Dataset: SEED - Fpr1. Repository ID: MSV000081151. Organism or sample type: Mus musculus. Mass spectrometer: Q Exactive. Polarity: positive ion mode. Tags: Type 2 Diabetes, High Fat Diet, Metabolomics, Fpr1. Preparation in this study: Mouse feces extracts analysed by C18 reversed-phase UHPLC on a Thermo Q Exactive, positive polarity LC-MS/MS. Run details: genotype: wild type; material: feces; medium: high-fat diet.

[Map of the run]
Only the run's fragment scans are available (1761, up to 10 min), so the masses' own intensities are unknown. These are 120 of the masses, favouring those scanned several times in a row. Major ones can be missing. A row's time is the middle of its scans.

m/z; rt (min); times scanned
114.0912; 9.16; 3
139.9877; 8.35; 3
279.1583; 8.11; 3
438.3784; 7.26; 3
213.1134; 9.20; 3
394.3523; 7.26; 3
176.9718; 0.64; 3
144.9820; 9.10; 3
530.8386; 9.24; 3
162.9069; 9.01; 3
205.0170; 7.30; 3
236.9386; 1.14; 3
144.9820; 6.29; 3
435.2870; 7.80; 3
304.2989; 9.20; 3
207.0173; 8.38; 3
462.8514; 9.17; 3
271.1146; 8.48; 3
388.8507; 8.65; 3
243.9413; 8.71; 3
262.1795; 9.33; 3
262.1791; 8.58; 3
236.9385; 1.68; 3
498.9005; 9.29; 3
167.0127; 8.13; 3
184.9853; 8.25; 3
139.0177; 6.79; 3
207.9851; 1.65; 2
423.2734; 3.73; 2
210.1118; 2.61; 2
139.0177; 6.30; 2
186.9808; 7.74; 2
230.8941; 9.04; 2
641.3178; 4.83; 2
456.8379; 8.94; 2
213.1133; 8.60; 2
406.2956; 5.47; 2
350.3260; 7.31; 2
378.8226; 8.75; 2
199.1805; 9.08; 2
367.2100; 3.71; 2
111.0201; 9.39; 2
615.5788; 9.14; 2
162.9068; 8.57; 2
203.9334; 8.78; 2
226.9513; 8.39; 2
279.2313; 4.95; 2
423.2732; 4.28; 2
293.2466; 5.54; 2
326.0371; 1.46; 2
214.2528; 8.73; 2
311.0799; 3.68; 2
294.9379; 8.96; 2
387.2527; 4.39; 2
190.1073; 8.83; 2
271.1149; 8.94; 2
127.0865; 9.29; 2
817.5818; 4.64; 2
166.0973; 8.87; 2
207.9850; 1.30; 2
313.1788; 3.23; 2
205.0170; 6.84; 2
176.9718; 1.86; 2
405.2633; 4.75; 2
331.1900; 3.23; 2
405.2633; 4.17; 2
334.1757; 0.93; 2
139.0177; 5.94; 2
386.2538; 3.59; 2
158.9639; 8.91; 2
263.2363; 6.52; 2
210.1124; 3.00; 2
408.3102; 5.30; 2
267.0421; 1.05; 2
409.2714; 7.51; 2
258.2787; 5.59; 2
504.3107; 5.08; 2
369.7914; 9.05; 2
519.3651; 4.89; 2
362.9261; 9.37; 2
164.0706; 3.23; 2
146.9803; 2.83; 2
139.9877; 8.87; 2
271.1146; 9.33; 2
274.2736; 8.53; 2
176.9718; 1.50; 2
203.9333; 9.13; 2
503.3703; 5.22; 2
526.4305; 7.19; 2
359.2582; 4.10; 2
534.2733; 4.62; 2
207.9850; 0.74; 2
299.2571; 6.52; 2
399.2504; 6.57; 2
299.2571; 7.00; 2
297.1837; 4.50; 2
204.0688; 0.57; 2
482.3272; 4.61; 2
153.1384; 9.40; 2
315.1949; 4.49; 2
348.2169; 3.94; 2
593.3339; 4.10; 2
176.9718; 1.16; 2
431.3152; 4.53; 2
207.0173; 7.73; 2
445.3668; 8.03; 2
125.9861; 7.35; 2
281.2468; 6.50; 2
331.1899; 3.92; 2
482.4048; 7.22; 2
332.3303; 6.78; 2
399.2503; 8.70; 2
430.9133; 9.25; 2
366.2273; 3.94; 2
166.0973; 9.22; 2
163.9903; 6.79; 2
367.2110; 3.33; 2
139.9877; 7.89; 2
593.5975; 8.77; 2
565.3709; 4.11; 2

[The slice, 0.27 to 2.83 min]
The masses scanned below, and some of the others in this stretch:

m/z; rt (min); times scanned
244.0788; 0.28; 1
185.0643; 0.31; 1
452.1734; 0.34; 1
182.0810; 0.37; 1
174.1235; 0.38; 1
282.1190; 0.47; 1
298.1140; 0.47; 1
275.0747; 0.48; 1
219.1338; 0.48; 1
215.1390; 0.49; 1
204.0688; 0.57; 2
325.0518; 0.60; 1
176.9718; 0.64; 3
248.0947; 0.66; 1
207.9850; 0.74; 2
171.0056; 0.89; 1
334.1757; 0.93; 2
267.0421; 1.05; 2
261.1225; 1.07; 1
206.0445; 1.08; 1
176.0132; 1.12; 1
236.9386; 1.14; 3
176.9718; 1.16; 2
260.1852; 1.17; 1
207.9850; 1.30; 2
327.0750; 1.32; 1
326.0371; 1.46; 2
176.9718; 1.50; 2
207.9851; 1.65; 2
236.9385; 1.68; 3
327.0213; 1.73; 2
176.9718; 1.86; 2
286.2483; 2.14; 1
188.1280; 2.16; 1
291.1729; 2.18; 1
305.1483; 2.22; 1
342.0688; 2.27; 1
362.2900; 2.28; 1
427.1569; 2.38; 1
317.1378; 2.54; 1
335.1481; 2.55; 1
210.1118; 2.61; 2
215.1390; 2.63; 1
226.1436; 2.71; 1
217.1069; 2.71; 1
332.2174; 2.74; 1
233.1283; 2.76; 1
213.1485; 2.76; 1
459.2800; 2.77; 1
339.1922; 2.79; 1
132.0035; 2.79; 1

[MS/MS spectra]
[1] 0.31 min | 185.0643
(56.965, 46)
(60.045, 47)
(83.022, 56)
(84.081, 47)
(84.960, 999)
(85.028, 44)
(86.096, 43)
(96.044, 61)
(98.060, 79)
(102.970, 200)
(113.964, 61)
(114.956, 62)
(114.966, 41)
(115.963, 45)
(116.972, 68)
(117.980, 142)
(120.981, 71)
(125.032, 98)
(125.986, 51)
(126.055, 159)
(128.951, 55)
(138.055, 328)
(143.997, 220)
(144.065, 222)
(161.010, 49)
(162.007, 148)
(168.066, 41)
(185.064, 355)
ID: No annotation.

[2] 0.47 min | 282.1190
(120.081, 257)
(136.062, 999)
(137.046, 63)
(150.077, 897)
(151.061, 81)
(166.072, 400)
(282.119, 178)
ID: The ion is C11H16N5O4+. Estimated probability 0.97. Likely class: Purine nucleosides.
Assigned peaks:
282.119 precursor
166.072 C6H8N5O+ (loss of C5H8O3)
151.061 C6H7N4O+ (loss of C5H9NO3)
150.077 C6H8N5+ (loss of C5H8O4)
137.046 C5H5N4O+ (loss of C6H11NO3)
136.062 C5H6N5+ (loss of C6H10O4)
120.081 C8H10N+ (loss of C3H6N4O4)

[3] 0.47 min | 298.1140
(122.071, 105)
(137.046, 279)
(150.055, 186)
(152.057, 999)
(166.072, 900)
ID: Ion formula probably C11H16N5O5+. Estimated probability 0.60.
Assigned peaks:
166.072 C6H8N5O+ (loss of C5H8O4)
152.057 C5H6N5O+ (loss of C6H10O4)
150.055 C8H8NO2+ (loss of C3H8N4O3)
137.046 C5H5N4O+ (loss of C6H11NO4)
122.071 C6H8N3+ (loss of C5H8N2O5)

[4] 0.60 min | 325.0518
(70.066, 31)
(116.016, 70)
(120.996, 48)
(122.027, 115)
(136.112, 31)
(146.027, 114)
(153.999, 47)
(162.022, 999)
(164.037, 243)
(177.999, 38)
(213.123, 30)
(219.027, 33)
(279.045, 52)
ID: N,N'-Diacetyl-L-cystine, C10H16N2O6S2, [M+H]+, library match (level 2). SMILES CC(=O)NC(CSSCC(NC(C)=O)C(=O)O)C(=O)O. (Organic acids and derivatives > Carboxylic acids and derivatives).
Assigned peaks:
177.999 C5H8NO2S2+ (loss of C5H9NO4)
164.037 C5H10NO3S+ (piece *SCC(NC(C)=O)C(=O)O)
162.022 C5H8NO3S+ (piece *SCC(NC(C)=O)C(=O)O)
153.999 C3H8NO2S2+ (loss of C7H9NO4)
146.027 C5H8NO2S+ (loss of C5H9NO4S)
122.027 C3H8NO2S+
120.996 C3H5O3S+
116.016 C4H6NOS+

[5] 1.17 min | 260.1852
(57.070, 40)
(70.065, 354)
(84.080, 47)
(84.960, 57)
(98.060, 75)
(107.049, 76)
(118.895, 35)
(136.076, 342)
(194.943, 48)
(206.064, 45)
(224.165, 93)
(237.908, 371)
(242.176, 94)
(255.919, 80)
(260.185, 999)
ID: Ion formula probably C13H26NO4+. Estimated probability 0.58.
Assigned peaks:
260.185 precursor
242.176 C13H24NO3+ (loss of H2O)
224.165 C13H22NO2+ (loss of 2 H2O)
136.076 C8H10NO+
107.049 C7H7O+
98.060 C5H8NO+ (loss of C8H18O3)
84.080 C5H10N+ (loss of C8H16O4)
70.065 C4H8N+ (loss of C9H18O4)
57.070 C4H9+

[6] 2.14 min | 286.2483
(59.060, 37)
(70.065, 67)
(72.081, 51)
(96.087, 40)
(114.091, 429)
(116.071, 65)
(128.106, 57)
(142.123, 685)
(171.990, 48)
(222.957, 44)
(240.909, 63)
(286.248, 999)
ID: The ion is C15H32N3O2+. Estimated probability 0.96.
Assigned peaks:
286.248 precursor
142.123 C8H16NO+ (loss of C7H16N2O)
128.106 C7H14NO+ (loss of C8H18N2O)
116.071 C5H10NO2+ (loss of C10H22N2)
114.091 C6H12NO+ (loss of C9H20N2O)
72.081 C4H10N+
70.065 C4H8N+
59.060 C2H7N2+

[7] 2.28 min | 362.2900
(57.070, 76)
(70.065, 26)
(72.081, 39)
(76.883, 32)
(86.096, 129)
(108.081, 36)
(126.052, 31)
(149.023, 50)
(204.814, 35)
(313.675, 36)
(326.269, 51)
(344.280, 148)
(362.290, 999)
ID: Ion C19H40NO5+, likely [M+H]+ of C19H39NO5; structure open. Estimated probability 0.77.
Assigned peaks:
362.290 precursor
344.280 C19H38NO4+ (loss of H2O)
326.269 C19H36NO3+ (loss of 2 H2O)
108.081 C7H10N+
86.096 C5H12N+
72.081 C4H10N+
70.065 C4H8N+
57.070 C4H9+

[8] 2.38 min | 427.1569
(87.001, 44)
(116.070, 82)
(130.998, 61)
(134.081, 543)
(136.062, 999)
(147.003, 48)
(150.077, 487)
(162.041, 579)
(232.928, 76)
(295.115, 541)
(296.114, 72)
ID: Ion C16H23N6O8+, likely [M+H]+ of C16H22N6O8; structure open. Estimated probability 0.96.
Chance of each structure for C16H22N6O8 [M+H]+:
COC(=O)C(NC(=O)Nc1ncnc2c1ncn2C1OC(CO)C(O)C1O)C(C)O (in silico): 0.15
CCC(O)C(NC(=O)Nc1ncnc2c1ncn2C1OC(CO)C(O)C1O)C(=O)O: 0.06
CC(O)C(C(=O)O)N(C)C(=O)Nc1ncnc2c1ncn2C1OC(CO)C(O)C1O (in silico): 0.03
not listed: 0.76
Assigned peaks:
296.114 C15H14N5O2+
295.115 C11H15N6O4+ (loss of C5H8O4)
162.041 C6H4N5O+
150.077 C6H8N5+
147.003 C3H3N2O5+
136.062 C5H6N5+
134.081 C5H12NO3+
130.998 C4H3O5+
116.070 C5H10NO2+

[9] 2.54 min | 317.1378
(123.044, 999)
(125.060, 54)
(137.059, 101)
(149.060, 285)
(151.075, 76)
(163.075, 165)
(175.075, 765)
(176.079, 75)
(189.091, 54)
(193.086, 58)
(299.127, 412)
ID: The ion is C18H21O5+. Estimated probability 1.00.
Assigned peaks:
299.127 C18H19O4+ (loss of H2O)
193.086 C11H13O3+ (loss of C7H8O2)
189.091 C12H13O2+ (loss of C6H8O3)
175.075 C11H11O2+ (loss of C7H10O3)
163.075 C10H11O2+ (loss of C8H10O3)
151.075 C9H11O2+ (loss of C9H10O3)
149.060 C9H9O2+ (loss of C9H12O3)
137.059 C8H9O2+ (loss of C10H12O3)
125.060 C7H9O2+ (loss of C11H12O3)
123.044 C7H7O2+ (loss of C11H14O3)

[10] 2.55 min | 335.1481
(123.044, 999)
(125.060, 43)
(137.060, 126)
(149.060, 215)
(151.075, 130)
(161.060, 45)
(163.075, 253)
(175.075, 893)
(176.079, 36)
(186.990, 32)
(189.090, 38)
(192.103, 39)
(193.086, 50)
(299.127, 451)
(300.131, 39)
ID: Ion C18H23O6+, likely [M+H]+ of C18H22O6; structure open. Estimated probability 0.94.
Assigned peaks:
299.127 C18H19O4+ (loss of 2 H2O)
193.086 C11H13O3+ (loss of C7H10O3)
175.075 C11H11O2+ (loss of C7H12O4)
163.075 C10H11O2+ (loss of C8H12O4)
161.060 C10H9O2+ (loss of C8H14O4)
151.075 C9H11O2+ (loss of C9H12O4)
149.060 C9H9O2+ (loss of C9H14O4)
137.060 C8H9O2+ (loss of C10H14O4)
125.060 C7H9O2+
123.044 C7H7O2+

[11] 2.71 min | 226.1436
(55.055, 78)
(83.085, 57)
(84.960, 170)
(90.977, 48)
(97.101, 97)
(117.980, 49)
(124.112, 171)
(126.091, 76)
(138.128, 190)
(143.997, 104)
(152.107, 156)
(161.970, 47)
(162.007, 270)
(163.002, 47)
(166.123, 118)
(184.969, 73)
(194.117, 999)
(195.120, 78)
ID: Ion formula probably C12H20NO3+. Estimated probability 0.70.
Assigned peaks:
194.117 C11H16NO2+ (loss of CH4O)
166.123 C10H16NO+ (loss of C2H4O2)
152.107 C9H14NO+ (loss of C3H6O2)
138.128 C9H16N+ (loss of C3H4O3)
126.091 C7H12NO+ (loss of C5H8O2)
124.112 C8H14N+ (loss of C4H6O3)
97.101 C7H13+ (loss of C5H7NO3)
83.085 C6H11+ (loss of C6H9NO3)
55.055 C4H7+ (loss of C8H13NO3)

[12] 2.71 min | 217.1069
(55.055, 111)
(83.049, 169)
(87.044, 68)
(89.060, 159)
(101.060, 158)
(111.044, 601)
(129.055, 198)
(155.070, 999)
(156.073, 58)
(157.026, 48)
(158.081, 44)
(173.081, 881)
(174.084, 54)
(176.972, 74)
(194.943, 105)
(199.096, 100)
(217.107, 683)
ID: [M+H]+ of C10H16O5; best candidate, uncertain: Lactone G (AA-DEG), O=C1CCCCC(=O)OCCOCCO1. Estimated probability 0.62.
Chance of each structure for C10H16O5 [M+H]+:
Lactone G (AA-DEG), O=C1CCCCC(=O)OCCOCCO1: 0.62
not listed: 0.38
Assigned peaks:
217.107 precursor
199.096 C10H15O4+ (loss of H2O)
173.081 C8H13O4+ (loss of C2H4O)
155.070 C8H11O3+ (loss of C2H6O2)
129.055 C6H9O3+ (loss of C4H8O2)
111.044 C6H7O2+ (loss of C4H10O3)
101.060 C5H9O2+ (loss of C5H8O3)
89.060 C4H9O2+ (loss of C6H8O3)
87.044 C4H7O2+ (loss of C6H10O3)
83.049 C5H7O+ (loss of C5H10O4)
55.055 C4H7+ (loss of C6H10O5)

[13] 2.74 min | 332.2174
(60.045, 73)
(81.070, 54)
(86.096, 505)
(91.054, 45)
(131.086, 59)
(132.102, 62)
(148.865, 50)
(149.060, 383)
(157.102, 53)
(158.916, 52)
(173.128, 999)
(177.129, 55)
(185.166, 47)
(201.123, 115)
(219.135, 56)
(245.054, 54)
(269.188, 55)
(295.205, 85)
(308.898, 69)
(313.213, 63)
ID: Ion C15H30N3O5+, likely [M+H]+ of C15H29N3O5; structure open. Estimated probability 0.92. Likely class: Carboxylic acids and derivatives.
Chance of each structure for C15H29N3O5 [M+H]+:
Ser-Ile-Ile, CCC(C)C(NC(=O)C(NC(=O)C(N)CO)C(C)CC)C(=O)O: 0.16
Ser-Ile-Leu, CCC(C)C(NC(=O)C(N)CO)C(=O)NC(CC(C)C)C(=O)O: 0.10
Ser-Leu-Leu, CC(C)CC(NC(=O)C(CC(C)C)NC(=O)C(N)CO)C(=O)O: 0.04
Ser-Leu-Ile, CCC(C)C(NC(=O)C(CC(C)C)NC(=O)C(N)CO)C(=O)O: 0.04
not listed: 0.66
Assigned peaks:
201.123 C9H17N2O3+ (loss of C6H13NO2)
185.166 C10H21N2O+ (loss of C5H9NO4)
173.128 C8H17N2O2+ (loss of C7H13NO3)
157.102 C12H13+
149.060 C9H9O2+
132.102 C6H14NO2+
131.086 C10H11+
91.054 C7H7+
86.096 C5H12N+
81.070 C6H9+
60.045 C2H6NO+

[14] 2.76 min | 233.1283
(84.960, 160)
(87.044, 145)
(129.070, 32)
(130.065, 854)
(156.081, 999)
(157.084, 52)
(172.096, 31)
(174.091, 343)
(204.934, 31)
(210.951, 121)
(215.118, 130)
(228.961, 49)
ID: [M+H]+ of C13H16N2O2; best candidate, uncertain: N-acetyl-l-tryptophanol, CC(=O)NC(CO)Cc1c[nH]c2ccccc12. Estimated probability 0.60. Likely class: Indoles and derivatives.
Chance of each structure for C13H16N2O2 [M+H]+:
N-acetyl-l-tryptophanol, CC(=O)NC(CO)Cc1c[nH]c2ccccc12: 0.60
not listed: 0.40
Assigned peaks:
215.118 C13H15N2O+ (loss of H2O)
174.091 C11H12NO+ (loss of C2H5NO)
156.081 C11H10N+ (loss of C2H7NO2)
130.065 C9H8N+ (loss of C4H9NO2)
87.044 C4H7O2+ (loss of C9H10N2)

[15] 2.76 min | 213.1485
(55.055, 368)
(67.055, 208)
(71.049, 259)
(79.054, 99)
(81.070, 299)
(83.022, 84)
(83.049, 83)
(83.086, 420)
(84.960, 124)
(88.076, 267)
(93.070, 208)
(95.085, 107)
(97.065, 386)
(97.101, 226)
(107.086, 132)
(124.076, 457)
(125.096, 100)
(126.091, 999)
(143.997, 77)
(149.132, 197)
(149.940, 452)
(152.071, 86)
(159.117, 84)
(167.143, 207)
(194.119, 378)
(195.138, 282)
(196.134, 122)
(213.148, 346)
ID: The ion is C12H21O3+. Estimated probability 0.99.
Assigned peaks:
213.148 precursor
195.138 C12H19O2+ (loss of H2O)
167.143 C11H19O+ (loss of CH2O2)
159.117 C12H15+ (loss of 3 H2O)
149.132 C11H17+ (loss of CH2O2 + H2O)
125.096 C8H13O+ (loss of C4H8O2)
107.086 C8H11+ (loss of C4H10O3)
97.101 C7H13+ (loss of C5H8O3)
97.065 C6H9O+ (loss of C6H12O2)
95.085 C7H11+ (loss of C5H10O3)
93.070 C7H9+ (loss of C5H12O3)
83.086 C6H11+ (loss of C6H10O3)
83.049 C5H7O+ (loss of C7H14O2)
81.070 C6H9+ (loss of C6H12O3)
79.054 C6H7+ (loss of C6H14O3)
71.049 C4H7O+ (loss of C8H14O2)
67.055 C5H7+ (loss of C7H14O3)
55.055 C4H7+ (loss of C8H14O3)

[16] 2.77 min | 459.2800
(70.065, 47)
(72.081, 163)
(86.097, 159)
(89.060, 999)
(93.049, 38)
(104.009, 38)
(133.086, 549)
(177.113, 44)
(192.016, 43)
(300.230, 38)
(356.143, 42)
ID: Small ions: 133.086 C6H13O3+, 89.060 C4H9O2+, 86.097 C5H12N+, 72.081 C4H10N+.

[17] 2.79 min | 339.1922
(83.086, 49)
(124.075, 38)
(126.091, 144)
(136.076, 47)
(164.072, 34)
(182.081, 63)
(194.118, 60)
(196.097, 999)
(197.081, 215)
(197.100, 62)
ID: Ion formula probably C20H28NaO3+. This ion alone may not settle the call. Some main peaks are unassigned, so the spectrum may be mixed.

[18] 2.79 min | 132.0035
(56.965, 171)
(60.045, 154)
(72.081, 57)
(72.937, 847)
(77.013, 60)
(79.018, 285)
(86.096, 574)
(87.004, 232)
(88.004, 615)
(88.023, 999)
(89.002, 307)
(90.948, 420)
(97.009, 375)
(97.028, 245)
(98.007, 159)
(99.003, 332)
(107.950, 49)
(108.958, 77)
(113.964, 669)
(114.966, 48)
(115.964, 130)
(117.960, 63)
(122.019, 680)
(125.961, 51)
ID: No annotation.

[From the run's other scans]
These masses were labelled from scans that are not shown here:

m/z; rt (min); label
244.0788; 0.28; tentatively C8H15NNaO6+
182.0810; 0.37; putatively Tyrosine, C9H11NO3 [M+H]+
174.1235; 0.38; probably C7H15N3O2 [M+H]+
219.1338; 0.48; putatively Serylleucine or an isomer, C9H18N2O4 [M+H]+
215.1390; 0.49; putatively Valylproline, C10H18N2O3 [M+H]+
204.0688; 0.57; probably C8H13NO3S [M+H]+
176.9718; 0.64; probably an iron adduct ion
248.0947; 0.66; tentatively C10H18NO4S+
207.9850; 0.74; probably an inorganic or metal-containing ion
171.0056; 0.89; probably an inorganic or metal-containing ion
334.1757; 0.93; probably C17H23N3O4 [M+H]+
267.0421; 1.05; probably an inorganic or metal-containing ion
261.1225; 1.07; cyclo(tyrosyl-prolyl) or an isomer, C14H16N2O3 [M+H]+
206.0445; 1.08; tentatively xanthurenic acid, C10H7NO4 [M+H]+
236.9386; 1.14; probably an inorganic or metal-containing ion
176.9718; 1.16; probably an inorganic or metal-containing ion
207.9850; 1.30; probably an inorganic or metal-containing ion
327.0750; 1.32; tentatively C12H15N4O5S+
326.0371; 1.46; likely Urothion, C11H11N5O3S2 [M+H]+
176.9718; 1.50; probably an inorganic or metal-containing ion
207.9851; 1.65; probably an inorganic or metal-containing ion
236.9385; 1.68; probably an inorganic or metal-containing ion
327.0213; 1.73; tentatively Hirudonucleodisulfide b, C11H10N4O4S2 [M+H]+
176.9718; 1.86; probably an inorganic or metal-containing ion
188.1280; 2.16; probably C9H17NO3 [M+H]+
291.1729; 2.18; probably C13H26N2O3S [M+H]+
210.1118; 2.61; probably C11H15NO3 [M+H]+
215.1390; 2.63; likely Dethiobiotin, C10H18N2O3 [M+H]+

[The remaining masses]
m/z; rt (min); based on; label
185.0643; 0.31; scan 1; no label
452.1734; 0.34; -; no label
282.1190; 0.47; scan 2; C11H16N5O4+
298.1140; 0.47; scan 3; tentatively C11H16N5O5+
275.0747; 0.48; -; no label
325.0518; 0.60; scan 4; putatively N,N'-Diacetyl-L-cystine, C10H16N2O6S2 [M+H]+
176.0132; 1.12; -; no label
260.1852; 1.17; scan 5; tentatively C13H26NO4+
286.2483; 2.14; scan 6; C15H32N3O2+
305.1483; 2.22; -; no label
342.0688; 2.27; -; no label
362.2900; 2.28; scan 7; probably C19H39NO5 [M+H]+
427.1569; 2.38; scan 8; probably C16H22N6O8 [M+H]+
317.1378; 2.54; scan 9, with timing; probably [M+H-H2O]+ of the molecule that gives 335.1481 (C18H22O6)
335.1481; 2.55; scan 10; probably C18H22O6 [M+H]+
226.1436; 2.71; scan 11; tentatively C12H20NO3+
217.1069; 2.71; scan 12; tentatively Lactone G (AA-DEG), C10H16O5 [M+H]+, usually a lab contaminant
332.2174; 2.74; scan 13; probably C15H29N3O5 [M+H]+
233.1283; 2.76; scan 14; tentatively N-acetyl-l-tryptophanol, C13H16N2O2 [M+H]+
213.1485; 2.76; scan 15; C12H21O3+
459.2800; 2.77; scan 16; no label
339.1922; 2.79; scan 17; tentatively C20H28NaO3+ (the spectrum may be mixed)
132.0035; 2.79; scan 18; no label

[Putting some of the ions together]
- At 2.55 min, 2 masses probably come from one molecule, C18H22O6: 335.1481 [M+H]+ and 317.1378 [M+H-H2O]+.